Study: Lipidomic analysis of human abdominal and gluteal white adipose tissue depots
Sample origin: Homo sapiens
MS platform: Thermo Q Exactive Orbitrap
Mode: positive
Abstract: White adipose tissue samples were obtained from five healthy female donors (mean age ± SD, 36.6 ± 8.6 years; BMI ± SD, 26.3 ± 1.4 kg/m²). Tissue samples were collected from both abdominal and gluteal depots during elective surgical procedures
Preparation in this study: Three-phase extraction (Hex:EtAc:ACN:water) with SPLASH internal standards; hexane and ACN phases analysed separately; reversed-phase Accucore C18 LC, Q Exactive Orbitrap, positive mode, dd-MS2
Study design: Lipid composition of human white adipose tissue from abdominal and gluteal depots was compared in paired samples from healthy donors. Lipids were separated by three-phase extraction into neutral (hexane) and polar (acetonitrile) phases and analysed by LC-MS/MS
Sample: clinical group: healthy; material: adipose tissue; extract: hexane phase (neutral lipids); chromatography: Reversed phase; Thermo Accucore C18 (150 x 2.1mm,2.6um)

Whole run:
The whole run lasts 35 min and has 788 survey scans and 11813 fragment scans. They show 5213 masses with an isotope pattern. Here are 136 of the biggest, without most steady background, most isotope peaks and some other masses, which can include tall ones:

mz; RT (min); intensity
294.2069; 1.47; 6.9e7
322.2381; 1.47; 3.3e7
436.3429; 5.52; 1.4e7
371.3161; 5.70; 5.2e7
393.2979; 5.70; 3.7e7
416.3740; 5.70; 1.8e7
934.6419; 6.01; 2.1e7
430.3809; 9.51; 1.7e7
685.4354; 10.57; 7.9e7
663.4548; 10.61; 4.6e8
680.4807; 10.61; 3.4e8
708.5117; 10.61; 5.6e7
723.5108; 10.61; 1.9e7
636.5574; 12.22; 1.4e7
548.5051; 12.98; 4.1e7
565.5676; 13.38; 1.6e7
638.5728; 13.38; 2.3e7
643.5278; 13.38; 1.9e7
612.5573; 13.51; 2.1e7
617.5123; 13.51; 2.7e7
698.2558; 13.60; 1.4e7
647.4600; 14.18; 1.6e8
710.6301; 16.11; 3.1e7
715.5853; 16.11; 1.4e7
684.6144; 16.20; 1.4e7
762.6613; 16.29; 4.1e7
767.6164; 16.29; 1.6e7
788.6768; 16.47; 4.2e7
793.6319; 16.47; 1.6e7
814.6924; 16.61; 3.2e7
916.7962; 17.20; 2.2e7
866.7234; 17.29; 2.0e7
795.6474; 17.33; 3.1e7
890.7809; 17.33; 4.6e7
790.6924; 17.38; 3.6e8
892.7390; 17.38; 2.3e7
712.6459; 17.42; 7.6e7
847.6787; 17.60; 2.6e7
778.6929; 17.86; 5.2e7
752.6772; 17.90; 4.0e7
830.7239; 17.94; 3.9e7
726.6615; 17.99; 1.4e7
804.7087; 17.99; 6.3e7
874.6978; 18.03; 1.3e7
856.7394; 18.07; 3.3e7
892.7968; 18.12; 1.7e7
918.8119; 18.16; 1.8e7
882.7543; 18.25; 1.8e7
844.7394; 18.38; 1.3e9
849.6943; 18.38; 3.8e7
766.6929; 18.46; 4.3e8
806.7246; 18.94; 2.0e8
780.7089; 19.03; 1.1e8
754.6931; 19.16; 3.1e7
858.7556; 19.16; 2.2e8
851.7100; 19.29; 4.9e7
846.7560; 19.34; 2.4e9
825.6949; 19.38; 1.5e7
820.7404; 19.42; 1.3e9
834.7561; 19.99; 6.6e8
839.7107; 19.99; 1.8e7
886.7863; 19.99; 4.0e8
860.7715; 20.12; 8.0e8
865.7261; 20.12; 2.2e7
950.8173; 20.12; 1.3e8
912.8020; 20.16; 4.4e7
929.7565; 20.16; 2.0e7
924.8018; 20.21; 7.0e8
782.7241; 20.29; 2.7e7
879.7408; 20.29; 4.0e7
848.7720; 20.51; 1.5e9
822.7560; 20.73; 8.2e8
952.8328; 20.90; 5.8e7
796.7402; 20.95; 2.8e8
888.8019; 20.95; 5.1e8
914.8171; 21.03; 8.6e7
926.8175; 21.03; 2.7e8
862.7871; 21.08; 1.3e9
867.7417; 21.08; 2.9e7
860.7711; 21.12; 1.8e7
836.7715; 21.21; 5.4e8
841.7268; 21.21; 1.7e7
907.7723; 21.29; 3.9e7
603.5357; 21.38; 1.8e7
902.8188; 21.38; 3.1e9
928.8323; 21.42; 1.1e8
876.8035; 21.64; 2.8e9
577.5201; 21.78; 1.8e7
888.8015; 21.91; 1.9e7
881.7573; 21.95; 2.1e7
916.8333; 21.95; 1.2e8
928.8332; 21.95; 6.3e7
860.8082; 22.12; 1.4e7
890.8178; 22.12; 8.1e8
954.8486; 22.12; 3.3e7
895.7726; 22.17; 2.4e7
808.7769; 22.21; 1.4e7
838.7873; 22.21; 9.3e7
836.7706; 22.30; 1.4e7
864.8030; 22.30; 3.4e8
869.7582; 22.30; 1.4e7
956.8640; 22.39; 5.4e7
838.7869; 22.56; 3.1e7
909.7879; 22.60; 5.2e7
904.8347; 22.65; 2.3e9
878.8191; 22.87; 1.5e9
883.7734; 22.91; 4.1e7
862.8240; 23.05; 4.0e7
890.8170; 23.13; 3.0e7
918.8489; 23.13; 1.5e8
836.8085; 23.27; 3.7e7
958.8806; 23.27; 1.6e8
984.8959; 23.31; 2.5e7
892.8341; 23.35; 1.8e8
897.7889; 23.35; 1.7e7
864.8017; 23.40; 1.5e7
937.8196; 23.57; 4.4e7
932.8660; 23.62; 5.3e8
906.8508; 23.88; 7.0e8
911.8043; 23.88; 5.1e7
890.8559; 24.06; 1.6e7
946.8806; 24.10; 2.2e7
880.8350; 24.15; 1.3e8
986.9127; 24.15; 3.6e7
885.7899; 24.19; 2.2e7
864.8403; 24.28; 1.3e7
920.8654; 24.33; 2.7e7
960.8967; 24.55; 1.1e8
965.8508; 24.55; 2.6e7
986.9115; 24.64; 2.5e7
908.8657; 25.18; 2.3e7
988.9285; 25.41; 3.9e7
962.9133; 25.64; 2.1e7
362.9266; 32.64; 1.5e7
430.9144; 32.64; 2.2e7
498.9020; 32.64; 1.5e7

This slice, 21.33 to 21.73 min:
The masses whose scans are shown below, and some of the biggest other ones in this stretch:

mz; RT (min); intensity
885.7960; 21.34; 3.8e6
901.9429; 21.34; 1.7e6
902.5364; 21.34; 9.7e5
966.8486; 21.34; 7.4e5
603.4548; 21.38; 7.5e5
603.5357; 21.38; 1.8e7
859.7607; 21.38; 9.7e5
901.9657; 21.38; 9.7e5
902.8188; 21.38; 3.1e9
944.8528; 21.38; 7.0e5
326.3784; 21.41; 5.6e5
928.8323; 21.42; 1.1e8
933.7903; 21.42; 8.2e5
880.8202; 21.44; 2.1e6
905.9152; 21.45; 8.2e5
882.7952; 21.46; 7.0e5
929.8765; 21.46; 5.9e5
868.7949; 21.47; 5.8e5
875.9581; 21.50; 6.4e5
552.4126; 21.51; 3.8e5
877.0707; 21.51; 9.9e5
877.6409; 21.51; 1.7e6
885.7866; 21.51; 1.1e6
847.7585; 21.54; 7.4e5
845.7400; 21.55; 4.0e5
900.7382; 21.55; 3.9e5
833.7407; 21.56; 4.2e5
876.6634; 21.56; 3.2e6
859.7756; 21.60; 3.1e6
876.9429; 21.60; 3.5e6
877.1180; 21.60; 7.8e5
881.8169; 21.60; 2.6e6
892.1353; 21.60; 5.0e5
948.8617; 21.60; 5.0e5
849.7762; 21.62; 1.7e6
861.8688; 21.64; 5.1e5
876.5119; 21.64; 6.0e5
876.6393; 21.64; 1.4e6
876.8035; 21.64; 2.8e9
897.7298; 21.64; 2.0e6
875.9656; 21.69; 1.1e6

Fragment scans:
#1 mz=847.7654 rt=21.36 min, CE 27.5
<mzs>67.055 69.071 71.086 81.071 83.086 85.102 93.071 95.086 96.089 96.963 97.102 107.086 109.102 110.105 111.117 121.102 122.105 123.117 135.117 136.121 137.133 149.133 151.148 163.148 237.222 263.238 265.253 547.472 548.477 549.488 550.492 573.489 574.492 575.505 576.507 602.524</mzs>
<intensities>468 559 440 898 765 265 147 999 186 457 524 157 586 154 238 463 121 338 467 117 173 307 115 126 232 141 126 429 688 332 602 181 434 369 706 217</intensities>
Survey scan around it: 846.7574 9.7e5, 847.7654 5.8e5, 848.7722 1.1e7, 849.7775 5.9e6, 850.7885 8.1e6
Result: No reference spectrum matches. Formula: undetermined. Fragments with one fitting formula: 151.148 C11H19+, 137.133 C10H17+, 111.117 C8H15+, 109.102 C8H13+, 107.086 C8H11+, 97.102 C7H13+, 95.086 C7H11+, 93.071 C7H9+, 85.102 C6H13+, 83.086 C6H11+, 81.071 C6H9+, 71.086 C5H11+, 69.071 C5H9+, 67.055 C5H7+.

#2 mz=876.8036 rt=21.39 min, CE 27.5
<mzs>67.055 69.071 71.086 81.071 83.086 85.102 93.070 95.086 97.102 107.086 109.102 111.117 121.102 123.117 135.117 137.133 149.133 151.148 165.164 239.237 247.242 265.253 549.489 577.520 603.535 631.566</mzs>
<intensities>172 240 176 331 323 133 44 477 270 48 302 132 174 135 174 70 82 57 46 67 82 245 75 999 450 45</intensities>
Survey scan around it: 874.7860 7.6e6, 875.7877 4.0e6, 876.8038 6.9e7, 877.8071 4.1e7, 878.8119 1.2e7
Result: triacylglycerol; TG 52:2; C55H102O6; [M+NH4]+.
Annotated peaks:
  67.055 C5H7+
  69.071 C5H9+
  71.086 C5H11+
  81.071 C6H9+
  83.086 C6H11+
  85.102 C6H13+
  93.070 C7H9+
  95.086 C7H11+
  97.102 C7H13+
  107.086 C8H11+
  109.102 C8H13+
  111.117 C8H15+
  137.133 C10H17+
  151.148 C11H19+
  165.164 C12H21+
  239.237 C16H31O+
  247.242 C18H31+
  549.489 C35H65O4+
  577.520 C37H69O4+
  603.535 C39H71O4+

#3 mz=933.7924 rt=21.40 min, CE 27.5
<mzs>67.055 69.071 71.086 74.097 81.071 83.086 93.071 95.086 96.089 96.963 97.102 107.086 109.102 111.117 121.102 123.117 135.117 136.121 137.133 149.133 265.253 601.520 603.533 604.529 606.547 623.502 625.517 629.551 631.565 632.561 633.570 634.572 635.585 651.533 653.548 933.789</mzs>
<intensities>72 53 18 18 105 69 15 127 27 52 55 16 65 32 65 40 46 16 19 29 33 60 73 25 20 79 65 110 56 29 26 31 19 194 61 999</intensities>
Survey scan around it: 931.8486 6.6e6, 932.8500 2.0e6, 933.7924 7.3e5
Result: The ion is C59H106NaO6+. Confidence 0.93. Class: Glycerolipids. This ion alone may not settle the call.
Annotated peaks:
  67.055 C5H7+
  69.071 C5H9+
  71.086 C5H11+
  81.071 C6H9+
  83.086 C6H11+
  93.071 C7H9+
  95.086 C7H11+
  97.102 C7H13+
  107.086 C8H11+
  109.102 C8H13+
  111.117 C8H15+
  137.133 C10H17+
  265.253 C18H33O+
  603.533 C37H72NaO4+
  623.502 C39H68NaO4+
  631.565 C39H76NaO4+
  634.572 C44H74O2+•
  933.789 C59H106NaO6+ (precursor)

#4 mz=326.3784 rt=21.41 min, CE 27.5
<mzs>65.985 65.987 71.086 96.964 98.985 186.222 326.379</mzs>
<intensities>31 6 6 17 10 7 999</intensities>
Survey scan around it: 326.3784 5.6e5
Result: Best ion formula, uncertain: C22H48N+.

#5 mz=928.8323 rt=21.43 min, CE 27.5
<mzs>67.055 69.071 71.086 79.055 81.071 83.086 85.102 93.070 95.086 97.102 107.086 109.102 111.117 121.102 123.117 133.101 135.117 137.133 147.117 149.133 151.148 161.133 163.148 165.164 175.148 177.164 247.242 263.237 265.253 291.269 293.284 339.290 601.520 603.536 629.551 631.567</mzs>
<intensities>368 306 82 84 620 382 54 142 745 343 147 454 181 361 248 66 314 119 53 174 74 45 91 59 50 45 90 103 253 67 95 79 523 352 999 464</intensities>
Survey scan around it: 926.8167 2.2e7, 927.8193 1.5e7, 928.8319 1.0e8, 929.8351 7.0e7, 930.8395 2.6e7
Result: Lipid: TG 56:4 (C59H106O6, [M+NH4]+).
Annotated peaks:
  67.055 C5H7+
  69.071 C5H9+
  71.086 C5H11+
  79.055 C6H7+
  81.071 C6H9+
  83.086 C6H11+
  85.102 C6H13+
  93.070 C7H9+
  95.086 C7H11+
  97.102 C7H13+
  107.086 C8H11+
  109.102 C8H13+
  111.117 C8H15+
  133.101 C10H13+
  137.133 C10H17+
  147.117 C11H15+
  151.148 C11H19+
  161.133 C12H17+
  163.148 C12H19+
  165.164 C12H21+
  175.148 C13H19+
  177.164 C13H21+
  263.237 C18H31O+
  601.520 C39H69O4+
  603.536 C39H71O4+
  629.551 C41H73O4+
  631.567 C41H75O4+

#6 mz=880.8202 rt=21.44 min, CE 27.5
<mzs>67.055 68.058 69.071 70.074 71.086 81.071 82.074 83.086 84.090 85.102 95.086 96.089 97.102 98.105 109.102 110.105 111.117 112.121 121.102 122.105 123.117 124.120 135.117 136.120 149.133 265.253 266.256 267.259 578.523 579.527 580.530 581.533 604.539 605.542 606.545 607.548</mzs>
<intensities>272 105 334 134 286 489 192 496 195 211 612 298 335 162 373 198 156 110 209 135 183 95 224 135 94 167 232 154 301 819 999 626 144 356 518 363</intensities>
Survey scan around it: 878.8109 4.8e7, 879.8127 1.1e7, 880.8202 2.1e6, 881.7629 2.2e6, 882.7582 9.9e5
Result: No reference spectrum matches. Formula: undetermined. Fragments with one fitting formula: 111.117 C8H15+, 109.102 C8H13+, 97.102 C7H13+, 95.086 C7H11+, 85.102 C6H13+, 83.086 C6H11+, 81.071 C6H9+, 71.086 C5H11+, 69.071 C5H9+, 67.055 C5H7+.

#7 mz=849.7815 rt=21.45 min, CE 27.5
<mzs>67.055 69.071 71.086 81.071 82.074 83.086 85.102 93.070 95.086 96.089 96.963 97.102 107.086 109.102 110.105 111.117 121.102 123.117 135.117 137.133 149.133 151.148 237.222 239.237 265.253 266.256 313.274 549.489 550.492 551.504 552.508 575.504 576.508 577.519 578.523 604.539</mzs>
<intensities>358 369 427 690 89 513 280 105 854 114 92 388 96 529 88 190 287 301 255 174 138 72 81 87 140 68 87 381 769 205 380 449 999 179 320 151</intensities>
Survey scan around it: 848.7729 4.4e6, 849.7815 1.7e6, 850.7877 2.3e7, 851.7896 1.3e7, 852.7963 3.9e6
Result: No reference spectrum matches. Formula: undetermined. Fragments with one fitting formula: 151.148 C11H19+, 137.133 C10H17+, 111.117 C8H15+, 109.102 C8H13+, 107.086 C8H11+, 97.102 C7H13+, 95.086 C7H11+, 93.070 C7H9+, 85.102 C6H13+, 83.086 C6H11+, 81.071 C6H9+, 71.086 C5H11+, 69.071 C5H9+, 67.055 C5H7+.

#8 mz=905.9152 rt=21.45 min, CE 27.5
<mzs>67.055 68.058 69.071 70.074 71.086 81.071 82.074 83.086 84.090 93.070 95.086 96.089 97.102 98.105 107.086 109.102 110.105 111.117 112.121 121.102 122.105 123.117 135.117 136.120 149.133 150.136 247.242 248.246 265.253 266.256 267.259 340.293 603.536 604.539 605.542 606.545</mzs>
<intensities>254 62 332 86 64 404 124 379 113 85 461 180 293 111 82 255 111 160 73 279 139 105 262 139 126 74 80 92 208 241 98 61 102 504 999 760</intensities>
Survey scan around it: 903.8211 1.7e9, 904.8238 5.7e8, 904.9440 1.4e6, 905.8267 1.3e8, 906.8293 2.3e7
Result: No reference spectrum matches. Formula: undetermined. Fragments with one fitting formula: 111.117 C8H15+, 109.102 C8H13+, 107.086 C8H11+, 97.102 C7H13+, 95.086 C7H11+, 93.070 C7H9+, 83.086 C6H11+, 81.071 C6H9+, 71.086 C5H11+, 69.071 C5H9+, 67.055 C5H7+. The spectrum may be mixed.

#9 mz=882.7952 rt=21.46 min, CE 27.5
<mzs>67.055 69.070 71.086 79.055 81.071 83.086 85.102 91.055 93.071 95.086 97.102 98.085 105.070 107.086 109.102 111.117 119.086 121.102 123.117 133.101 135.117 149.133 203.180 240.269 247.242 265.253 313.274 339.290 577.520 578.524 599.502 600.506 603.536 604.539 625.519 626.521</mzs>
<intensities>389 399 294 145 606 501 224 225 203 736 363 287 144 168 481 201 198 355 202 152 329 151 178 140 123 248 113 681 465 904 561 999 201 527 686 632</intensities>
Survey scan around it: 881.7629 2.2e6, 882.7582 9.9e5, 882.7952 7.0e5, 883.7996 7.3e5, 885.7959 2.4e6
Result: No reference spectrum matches. Formula: undetermined. Fragments with one fitting formula: 133.101 C10H13+, 119.086 C9H11+, 111.117 C8H15+, 109.102 C8H13+, 107.086 C8H11+, 105.070 C8H9+, 97.102 C7H13+, 95.086 C7H11+, 93.071 C7H9+, 91.055 C7H7+, 85.102 C6H13+, 83.086 C6H11+, 81.071 C6H9+, 79.055 C6H7+, 71.086 C5H11+, 69.070 C5H9+, 67.055 C5H7+. Commonly read as 91.055 (benzyl or tropylium), though other structures fit. The spectrum may be mixed.

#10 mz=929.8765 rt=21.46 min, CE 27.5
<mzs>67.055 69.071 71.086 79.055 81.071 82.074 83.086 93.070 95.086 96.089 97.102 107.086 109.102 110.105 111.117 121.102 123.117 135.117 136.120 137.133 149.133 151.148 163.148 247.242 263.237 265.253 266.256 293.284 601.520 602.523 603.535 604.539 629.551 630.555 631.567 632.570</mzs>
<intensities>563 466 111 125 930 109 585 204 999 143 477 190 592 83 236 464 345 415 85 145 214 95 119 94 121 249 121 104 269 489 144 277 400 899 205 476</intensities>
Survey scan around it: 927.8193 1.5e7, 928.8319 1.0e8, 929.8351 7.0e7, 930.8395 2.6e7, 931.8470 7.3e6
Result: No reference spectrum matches. Formula: undetermined. Fragments with one fitting formula: 151.148 C11H19+, 137.133 C10H17+, 111.117 C8H15+, 109.102 C8H13+, 107.086 C8H11+, 97.102 C7H13+, 95.086 C7H11+, 93.070 C7H9+, 83.086 C6H11+, 81.071 C6H9+, 79.055 C6H7+, 71.086 C5H11+, 69.071 C5H9+, 67.055 C5H7+. The spectrum may be mixed.

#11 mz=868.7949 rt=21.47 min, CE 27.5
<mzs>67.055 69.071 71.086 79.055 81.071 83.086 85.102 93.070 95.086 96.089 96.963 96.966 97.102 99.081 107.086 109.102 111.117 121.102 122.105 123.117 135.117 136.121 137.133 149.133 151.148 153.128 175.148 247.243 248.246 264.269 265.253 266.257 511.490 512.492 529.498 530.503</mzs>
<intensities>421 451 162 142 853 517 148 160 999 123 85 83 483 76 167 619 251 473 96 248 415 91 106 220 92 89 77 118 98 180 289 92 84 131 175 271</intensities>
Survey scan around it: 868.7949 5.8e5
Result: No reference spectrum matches. Formula: undetermined. Fragments with one fitting formula: 151.148 C11H19+, 137.133 C10H17+, 111.117 C8H15+, 109.102 C8H13+, 107.086 C8H11+, 99.081 C6H11O+, 97.102 C7H13+, 95.086 C7H11+, 93.070 C7H9+, 85.102 C6H13+, 83.086 C6H11+, 81.071 C6H9+, 79.055 C6H7+, 71.086 C5H11+, 69.071 C5H9+, 67.055 C5H7+.

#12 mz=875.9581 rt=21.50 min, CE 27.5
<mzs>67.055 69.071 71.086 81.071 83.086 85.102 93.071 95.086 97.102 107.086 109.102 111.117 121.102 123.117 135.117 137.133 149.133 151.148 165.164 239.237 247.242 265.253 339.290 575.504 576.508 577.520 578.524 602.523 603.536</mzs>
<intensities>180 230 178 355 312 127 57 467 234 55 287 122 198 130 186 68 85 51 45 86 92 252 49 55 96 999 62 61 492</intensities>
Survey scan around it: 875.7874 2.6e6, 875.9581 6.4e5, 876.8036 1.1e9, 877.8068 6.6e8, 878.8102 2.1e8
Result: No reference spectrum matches. Formula: undetermined. Fragments with one fitting formula: 151.148 C11H19+, 137.133 C10H17+, 111.117 C8H15+, 109.102 C8H13+, 107.086 C8H11+, 97.102 C7H13+, 95.086 C7H11+, 93.071 C7H9+, 85.102 C6H13+, 83.086 C6H11+, 81.071 C6H9+, 71.086 C5H11+, 69.071 C5H9+, 67.055 C5H7+. The spectrum may be mixed.

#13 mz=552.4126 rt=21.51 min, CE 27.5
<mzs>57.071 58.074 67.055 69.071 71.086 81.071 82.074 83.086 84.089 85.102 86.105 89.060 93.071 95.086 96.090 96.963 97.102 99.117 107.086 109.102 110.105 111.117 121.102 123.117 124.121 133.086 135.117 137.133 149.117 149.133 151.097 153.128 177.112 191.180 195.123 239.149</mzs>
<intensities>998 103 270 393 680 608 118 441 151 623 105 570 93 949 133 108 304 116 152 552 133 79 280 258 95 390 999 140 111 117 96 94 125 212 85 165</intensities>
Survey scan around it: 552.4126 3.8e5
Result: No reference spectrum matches. Formula: undetermined. Fragments with one fitting formula: 137.133 C10H17+, 133.086 C6H13O3+, 111.117 C8H15+, 109.102 C8H13+, 107.086 C8H11+, 99.117 C7H15+, 97.102 C7H13+, 95.086 C7H11+, 93.071 C7H9+, 89.060 C4H9O2+, 85.102 C6H13+, 83.086 C6H11+, 81.071 C6H9+, 71.086 C5H11+, 69.071 C5H9+, 67.055 C5H7+. Commonly read as 133.086 (polyethylene glycol unit), 89.060 (polyethylene glycol unit), though other structures fit.

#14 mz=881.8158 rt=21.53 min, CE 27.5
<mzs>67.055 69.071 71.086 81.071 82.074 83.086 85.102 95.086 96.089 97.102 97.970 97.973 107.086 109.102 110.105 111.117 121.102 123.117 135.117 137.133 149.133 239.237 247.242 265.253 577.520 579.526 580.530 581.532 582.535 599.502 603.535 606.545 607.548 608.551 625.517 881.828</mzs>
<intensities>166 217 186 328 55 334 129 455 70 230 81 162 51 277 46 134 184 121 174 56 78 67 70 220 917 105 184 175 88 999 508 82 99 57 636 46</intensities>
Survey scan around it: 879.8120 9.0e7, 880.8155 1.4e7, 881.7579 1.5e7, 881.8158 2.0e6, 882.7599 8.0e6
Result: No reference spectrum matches. Formula: undetermined. Fragments with one fitting formula: 137.133 C10H17+, 111.117 C8H15+, 109.102 C8H13+, 107.086 C8H11+, 97.102 C7H13+, 95.086 C7H11+, 85.102 C6H13+, 83.086 C6H11+, 81.071 C6H9+, 71.086 C5H11+, 69.071 C5H9+, 67.055 C5H7+. The spectrum may be mixed.

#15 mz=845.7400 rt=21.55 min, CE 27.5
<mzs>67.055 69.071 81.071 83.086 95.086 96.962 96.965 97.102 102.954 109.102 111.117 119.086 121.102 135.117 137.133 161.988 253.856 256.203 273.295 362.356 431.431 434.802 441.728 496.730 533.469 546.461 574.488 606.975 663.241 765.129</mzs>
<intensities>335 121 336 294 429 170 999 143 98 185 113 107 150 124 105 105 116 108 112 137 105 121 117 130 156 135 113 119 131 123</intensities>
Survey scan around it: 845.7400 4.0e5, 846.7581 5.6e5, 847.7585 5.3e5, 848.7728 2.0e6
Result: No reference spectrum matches. Formula: undetermined. Fragments with one fitting formula: 137.133 C10H17+, 119.086 C9H11+, 111.117 C8H15+, 109.102 C8H13+, 97.102 C7H13+, 95.086 C7H11+, 83.086 C6H11+, 81.071 C6H9+, 69.071 C5H9+, 67.055 C5H7+.

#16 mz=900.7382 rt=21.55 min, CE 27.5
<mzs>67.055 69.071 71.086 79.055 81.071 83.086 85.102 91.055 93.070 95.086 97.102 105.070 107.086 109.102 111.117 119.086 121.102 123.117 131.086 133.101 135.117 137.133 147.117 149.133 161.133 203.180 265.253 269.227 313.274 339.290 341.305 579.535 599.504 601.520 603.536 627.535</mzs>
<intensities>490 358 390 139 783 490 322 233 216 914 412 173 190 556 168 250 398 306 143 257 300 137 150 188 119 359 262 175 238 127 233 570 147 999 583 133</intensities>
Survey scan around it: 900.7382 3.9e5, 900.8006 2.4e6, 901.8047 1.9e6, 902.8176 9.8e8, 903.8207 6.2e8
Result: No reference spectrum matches. Formula: undetermined. Fragments with one fitting formula: 161.133 C12H17+, 147.117 C11H15+, 137.133 C10H17+, 133.101 C10H13+, 131.086 C10H11+, 119.086 C9H11+, 111.117 C8H15+, 109.102 C8H13+, 107.086 C8H11+, 105.070 C8H9+, 97.102 C7H13+, 95.086 C7H11+, 93.070 C7H9+, 91.055 C7H7+, 85.102 C6H13+, 83.086 C6H11+, 81.071 C6H9+, 79.055 C6H7+, 71.086 C5H11+, 69.071 C5H9+, 67.055 C5H7+. Commonly read as 91.055 (benzyl or tropylium), though other structures fit. The spectrum may be mixed.

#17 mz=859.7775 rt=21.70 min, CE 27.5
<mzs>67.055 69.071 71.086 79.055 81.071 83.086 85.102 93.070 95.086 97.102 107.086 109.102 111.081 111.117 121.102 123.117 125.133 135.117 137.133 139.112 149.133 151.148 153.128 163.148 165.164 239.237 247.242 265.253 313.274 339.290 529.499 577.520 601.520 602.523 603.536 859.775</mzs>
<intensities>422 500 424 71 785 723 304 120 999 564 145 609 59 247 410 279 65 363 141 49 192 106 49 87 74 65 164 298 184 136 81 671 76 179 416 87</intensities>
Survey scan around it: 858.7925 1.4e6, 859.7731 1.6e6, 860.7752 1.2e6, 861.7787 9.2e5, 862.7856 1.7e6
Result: This mass peaks at the same time as that of scan 2, and together they fit one molecule, C55H102O6, as [M+NH4]+ there and [M+H]+ here. So this ion is probably C55H103O6+.
Annotated peaks:
  67.055 C5H7+
  69.071 C5H9+
  71.086 C5H11+
  79.055 C6H7+
  81.071 C6H9+
  83.086 C6H11+
  85.102 C6H13+
  93.070 C7H9+
  95.086 C7H11+
  97.102 C7H13+
  107.086 C8H11+
  109.102 C8H13+
  111.081 C7H11O+
  111.117 C8H15+
  125.133 C9H17+
  137.133 C10H17+
  139.112 C9H15O+
  151.148 C11H19+
  153.128 C10H17O+
  163.148 C12H19+
  165.164 C12H21+
  239.237 C16H31O+
  247.242 C18H31+
  265.253 C18H33O+
  529.499 C36H65O2+
  577.520 C37H69O4+
  603.536 C39H71O4+
  859.775 C55H103O6+ (precursor)

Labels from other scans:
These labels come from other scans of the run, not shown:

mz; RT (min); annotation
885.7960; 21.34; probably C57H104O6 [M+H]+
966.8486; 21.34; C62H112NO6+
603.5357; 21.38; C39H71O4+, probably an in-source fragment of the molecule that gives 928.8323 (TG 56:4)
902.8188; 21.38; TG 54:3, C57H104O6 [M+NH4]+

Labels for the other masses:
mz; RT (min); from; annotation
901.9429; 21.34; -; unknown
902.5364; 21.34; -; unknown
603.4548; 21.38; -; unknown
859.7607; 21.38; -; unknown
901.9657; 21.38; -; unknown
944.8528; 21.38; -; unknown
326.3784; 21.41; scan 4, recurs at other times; tentatively C22H48N+ (perhaps background, or a peak's tail)
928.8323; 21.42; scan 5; TG 56:4, C59H106O6 [M+NH4]+
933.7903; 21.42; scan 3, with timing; probably [M+Na]+ of the molecule that gives 928.8323 (TG 56:4)
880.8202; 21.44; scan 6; unknown
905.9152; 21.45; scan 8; unknown
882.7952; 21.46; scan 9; unknown
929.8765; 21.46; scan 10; unknown
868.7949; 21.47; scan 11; unknown
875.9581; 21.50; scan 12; unknown
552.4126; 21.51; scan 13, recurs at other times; unknown (perhaps background, or a peak's tail)
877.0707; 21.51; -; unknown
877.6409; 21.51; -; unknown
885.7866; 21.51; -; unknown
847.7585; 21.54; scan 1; unknown
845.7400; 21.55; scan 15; unknown
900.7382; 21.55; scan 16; unknown
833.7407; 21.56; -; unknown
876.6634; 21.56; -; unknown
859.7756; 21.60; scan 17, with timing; probably [M+H]+ of the molecule that gives 876.8035 (TG 52:2)
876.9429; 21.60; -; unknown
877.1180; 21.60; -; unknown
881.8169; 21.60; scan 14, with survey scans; probably an isotope peak of 876.8035
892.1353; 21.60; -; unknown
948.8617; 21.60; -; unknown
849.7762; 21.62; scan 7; unknown
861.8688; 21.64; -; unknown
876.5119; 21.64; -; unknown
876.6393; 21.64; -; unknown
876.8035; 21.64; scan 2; TG 52:2, C55H102O6 [M+NH4]+
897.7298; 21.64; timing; probably [M+K]+ of the molecule that gives 876.8035 (TG 52:2)
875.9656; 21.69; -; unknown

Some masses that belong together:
- At 21.42 min, 3 masses probably come from one molecule, TG 56:4 (C59H106O6): 928.8323 [M+NH4]+, 933.7903 [M+Na]+ and 603.5357 fragment.
- At 21.64 min, 3 masses probably come from one molecule, TG 52:2 (C55H102O6): 876.8035 [M+NH4]+, 859.7756 [M+H]+ and 897.7298 [M+K]+.